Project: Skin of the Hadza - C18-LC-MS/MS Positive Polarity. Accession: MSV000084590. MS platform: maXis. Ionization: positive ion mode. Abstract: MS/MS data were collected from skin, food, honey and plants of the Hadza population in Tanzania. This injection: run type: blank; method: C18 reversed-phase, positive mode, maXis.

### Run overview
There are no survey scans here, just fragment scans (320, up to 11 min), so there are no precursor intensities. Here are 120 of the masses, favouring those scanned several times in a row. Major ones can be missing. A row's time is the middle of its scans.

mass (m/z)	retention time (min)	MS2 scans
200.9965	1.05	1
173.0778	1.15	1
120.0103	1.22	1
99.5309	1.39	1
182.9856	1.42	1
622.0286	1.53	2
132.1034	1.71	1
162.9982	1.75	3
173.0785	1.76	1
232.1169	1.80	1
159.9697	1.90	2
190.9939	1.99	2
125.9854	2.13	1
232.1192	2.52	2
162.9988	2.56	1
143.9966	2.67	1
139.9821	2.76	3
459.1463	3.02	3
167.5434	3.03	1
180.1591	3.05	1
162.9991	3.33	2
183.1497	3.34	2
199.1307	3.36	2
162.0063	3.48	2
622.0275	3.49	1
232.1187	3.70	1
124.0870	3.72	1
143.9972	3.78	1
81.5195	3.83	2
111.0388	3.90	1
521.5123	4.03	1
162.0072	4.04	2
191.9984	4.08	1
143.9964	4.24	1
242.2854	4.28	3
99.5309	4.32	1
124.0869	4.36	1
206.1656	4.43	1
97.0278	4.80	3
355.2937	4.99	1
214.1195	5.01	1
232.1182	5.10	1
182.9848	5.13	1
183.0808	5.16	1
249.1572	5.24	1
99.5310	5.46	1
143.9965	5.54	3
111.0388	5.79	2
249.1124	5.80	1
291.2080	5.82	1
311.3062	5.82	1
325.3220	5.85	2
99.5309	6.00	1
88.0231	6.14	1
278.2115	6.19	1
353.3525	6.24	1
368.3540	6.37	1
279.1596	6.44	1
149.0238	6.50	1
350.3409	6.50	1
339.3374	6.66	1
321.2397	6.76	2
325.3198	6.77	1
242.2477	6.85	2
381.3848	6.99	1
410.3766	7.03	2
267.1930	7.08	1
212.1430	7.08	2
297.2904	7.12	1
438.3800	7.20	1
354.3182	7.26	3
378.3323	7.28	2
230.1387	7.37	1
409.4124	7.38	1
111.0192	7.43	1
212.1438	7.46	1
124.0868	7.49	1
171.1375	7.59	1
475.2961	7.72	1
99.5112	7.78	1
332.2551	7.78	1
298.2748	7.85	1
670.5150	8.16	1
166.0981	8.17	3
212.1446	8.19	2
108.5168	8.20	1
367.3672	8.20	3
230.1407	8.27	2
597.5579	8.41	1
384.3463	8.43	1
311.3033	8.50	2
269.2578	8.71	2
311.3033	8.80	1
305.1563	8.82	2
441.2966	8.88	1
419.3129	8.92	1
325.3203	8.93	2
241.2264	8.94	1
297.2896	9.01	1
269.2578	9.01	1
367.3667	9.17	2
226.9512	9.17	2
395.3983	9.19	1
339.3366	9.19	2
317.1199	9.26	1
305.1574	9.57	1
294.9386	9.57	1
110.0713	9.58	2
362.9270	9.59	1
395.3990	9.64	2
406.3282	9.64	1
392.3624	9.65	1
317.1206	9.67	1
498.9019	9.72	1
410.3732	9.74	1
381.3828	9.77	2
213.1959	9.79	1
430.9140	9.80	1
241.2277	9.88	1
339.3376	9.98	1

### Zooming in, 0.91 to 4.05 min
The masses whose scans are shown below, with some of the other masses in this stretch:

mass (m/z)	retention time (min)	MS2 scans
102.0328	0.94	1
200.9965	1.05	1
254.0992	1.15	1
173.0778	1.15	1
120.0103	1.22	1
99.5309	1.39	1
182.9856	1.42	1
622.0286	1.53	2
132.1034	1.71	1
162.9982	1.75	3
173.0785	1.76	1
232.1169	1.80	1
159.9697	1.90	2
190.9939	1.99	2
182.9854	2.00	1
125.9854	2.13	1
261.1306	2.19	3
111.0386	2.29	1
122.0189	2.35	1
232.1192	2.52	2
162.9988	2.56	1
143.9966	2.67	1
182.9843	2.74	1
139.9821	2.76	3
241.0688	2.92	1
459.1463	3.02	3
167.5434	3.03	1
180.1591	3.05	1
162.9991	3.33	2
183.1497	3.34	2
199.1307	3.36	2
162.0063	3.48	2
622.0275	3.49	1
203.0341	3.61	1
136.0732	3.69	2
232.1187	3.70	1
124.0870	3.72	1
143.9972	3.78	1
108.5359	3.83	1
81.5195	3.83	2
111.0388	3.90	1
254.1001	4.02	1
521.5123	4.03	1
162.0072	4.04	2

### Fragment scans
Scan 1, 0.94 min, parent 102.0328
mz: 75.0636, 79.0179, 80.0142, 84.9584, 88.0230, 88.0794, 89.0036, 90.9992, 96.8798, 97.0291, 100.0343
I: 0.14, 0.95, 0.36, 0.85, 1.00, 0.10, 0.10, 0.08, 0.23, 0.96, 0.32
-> No confident match or formula.

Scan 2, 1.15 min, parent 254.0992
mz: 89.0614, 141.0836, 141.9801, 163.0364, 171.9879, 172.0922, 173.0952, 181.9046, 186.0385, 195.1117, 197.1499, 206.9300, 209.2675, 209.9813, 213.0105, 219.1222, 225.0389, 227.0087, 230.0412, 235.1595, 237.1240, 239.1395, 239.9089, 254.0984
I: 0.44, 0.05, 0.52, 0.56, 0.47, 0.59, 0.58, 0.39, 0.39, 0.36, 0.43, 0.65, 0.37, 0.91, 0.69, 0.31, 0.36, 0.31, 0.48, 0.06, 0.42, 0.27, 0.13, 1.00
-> Losses from the precursor: C3H9NO2 to 163.0364.

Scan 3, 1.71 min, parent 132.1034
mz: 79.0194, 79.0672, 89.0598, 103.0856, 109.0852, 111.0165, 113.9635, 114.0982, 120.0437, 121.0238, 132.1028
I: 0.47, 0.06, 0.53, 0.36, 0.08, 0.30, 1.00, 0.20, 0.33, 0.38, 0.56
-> No annotation.

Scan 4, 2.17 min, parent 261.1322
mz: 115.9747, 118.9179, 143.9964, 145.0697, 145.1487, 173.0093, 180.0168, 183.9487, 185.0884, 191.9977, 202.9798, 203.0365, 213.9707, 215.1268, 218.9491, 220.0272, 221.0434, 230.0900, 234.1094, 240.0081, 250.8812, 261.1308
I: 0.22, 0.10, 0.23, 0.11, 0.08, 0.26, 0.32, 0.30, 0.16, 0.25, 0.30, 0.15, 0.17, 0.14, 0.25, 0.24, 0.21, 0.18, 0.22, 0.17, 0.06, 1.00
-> Losses from the precursor: CH5N to 230.0900, CH2O2 to 215.1268.

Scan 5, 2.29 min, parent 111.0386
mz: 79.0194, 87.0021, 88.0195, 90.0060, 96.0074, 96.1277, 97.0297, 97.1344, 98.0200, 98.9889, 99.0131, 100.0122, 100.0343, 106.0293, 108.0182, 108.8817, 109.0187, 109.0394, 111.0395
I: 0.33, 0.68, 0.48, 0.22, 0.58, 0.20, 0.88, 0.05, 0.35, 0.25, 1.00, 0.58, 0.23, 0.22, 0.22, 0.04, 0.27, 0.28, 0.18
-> Not annotated.

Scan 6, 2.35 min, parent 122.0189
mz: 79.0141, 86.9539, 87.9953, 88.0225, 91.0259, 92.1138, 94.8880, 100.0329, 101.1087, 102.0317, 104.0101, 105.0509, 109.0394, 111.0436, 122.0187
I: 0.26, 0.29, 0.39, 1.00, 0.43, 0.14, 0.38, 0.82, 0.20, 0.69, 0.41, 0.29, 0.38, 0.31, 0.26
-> Losses from the precursor: HNCO to 79.0141.

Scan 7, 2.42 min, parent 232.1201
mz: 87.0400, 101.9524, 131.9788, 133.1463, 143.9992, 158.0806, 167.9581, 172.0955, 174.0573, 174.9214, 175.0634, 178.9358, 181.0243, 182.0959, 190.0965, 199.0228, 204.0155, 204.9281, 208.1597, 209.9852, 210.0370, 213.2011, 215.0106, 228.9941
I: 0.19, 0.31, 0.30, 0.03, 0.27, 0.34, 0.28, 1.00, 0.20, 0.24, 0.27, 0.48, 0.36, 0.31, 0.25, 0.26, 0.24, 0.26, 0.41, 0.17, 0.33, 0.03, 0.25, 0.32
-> Best ion formula, uncertain: C10H18NO5+. This scan alone may not settle the call. Much of the strong signal is not assigned to this ion.

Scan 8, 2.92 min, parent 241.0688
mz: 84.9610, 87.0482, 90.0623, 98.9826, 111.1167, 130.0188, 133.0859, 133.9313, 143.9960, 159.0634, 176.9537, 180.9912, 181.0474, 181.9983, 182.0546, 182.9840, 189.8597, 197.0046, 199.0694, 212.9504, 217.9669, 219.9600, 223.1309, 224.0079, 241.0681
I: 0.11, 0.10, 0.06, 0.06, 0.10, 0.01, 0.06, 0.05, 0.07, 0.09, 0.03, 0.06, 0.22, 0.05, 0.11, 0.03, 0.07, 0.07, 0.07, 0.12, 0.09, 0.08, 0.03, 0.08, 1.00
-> Ion C9H14NaO6+, likely [M+Na]+ of C9H14O6; structure open.

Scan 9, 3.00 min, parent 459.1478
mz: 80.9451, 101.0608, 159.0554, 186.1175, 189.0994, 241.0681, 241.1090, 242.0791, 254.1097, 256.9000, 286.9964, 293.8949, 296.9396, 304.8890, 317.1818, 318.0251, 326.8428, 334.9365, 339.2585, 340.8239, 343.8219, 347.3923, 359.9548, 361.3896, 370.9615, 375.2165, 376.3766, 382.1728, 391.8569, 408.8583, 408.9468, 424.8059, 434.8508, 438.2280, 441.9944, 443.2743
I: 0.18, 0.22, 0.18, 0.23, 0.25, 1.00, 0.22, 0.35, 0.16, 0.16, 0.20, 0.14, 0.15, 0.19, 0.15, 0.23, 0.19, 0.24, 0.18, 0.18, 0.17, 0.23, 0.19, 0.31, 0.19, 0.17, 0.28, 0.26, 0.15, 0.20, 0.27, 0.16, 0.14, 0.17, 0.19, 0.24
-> Best ion formula, uncertain: C18H28NaO12+. This ion alone may not settle the call. Much of the strong signal is not assigned to this ion.

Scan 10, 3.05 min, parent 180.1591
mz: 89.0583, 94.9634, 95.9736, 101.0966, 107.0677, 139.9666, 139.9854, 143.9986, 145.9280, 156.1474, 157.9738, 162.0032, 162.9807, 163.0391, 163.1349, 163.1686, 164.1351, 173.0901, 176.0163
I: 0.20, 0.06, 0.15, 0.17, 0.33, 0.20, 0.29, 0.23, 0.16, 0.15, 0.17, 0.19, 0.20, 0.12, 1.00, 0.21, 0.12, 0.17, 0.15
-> Best ion formula, uncertain: C8H22NO3+. This scan alone may not settle the call. Much of the strong signal is not assigned to this ion.

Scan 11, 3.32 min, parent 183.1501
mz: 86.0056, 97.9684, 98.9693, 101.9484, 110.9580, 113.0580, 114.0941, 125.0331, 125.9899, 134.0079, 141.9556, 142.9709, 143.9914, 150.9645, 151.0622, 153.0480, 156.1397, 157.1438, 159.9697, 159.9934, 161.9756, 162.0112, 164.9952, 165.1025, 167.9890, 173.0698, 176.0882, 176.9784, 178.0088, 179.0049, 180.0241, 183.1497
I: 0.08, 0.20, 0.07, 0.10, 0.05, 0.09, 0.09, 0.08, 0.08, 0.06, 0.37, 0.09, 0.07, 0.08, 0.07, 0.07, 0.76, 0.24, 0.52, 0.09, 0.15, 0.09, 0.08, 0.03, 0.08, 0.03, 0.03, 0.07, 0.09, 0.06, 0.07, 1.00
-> Composition C10H19N2O+; not identified further. This scan alone may not settle the call.

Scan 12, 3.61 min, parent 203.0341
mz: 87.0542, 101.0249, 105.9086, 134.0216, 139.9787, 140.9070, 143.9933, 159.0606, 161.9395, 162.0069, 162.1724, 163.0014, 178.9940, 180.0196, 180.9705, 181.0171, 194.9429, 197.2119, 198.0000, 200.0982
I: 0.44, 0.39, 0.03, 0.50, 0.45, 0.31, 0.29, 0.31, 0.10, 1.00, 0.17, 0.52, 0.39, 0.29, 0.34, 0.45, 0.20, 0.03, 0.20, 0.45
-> Not annotated.

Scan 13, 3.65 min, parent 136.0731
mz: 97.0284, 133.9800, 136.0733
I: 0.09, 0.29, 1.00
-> Best ion formula, uncertain: C6H11NNaO+. This ion alone may not settle the call.

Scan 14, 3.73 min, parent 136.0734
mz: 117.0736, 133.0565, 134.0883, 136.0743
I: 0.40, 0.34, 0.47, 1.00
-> Best ion formula, uncertain: C6H11NNaO+. This ion alone may not settle the call. Much of the strong signal is not assigned to this ion.

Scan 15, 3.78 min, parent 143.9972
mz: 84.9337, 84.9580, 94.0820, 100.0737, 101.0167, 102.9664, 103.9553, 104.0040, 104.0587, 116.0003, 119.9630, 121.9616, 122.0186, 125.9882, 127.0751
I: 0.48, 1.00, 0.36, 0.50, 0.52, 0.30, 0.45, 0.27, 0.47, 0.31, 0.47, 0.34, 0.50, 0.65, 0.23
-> Reads as inorganic or metal-containing ion. This scan alone may not settle the call. Confidence 0.68.

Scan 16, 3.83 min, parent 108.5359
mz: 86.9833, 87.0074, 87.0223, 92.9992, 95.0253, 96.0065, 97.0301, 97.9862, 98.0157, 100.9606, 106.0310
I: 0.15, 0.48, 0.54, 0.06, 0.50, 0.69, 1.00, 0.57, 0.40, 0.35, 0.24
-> Unassigned.

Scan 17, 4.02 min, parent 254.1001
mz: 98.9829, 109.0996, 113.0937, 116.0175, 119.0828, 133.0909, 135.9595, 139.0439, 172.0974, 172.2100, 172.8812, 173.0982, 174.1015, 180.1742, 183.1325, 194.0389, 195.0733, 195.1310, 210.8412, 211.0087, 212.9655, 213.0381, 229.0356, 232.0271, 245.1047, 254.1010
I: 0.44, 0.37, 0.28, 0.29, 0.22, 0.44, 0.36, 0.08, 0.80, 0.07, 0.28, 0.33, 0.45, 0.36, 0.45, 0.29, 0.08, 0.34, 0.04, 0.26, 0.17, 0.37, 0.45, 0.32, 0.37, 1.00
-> Best ion formula, uncertain: C10H17NNaO5+. This ion alone may not settle the call. Much of the strong signal is not assigned to this ion.

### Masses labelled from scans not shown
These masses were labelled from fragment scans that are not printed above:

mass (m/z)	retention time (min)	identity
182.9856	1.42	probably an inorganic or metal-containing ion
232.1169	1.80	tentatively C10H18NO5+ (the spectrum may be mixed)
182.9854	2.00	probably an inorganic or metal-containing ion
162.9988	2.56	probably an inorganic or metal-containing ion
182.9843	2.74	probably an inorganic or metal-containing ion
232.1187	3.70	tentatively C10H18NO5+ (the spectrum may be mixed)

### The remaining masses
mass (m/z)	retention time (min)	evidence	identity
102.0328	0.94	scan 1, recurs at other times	not assigned (perhaps background, or a peak's tail)
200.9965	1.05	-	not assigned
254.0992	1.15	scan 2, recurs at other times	not assigned (perhaps background, or a peak's tail)
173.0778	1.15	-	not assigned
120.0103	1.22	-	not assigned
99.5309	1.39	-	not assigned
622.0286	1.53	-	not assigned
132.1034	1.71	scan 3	not assigned
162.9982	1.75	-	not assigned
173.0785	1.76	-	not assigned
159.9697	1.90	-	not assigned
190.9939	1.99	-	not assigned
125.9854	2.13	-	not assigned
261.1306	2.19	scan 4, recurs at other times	not assigned (perhaps background, or a peak's tail)
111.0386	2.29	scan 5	not assigned
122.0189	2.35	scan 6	not assigned
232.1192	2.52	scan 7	tentatively C10H18NO5+ (the spectrum may be mixed)
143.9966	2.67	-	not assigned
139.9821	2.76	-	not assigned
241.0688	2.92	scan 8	probably C9H14O6 [M+Na]+
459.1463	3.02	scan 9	tentatively C18H28NaO12+ (the spectrum may be mixed)
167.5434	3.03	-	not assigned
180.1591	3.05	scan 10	tentatively C8H22NO3+ (the spectrum may be mixed)
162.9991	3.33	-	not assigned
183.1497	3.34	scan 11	probably C10H19N2O+
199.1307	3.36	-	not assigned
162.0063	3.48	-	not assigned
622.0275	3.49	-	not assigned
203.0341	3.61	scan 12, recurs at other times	not assigned (perhaps background, or a peak's tail)
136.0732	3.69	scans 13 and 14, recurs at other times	tentatively C6H11NNaO+ (perhaps background, or a peak's tail)
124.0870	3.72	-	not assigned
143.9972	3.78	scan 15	probably an inorganic or metal-containing ion
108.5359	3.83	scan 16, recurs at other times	not assigned (perhaps background, or a peak's tail)
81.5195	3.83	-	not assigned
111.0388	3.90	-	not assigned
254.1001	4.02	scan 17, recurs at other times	tentatively C10H17NNaO5+ (the spectrum may be mixed) (perhaps background, or a peak's tail)
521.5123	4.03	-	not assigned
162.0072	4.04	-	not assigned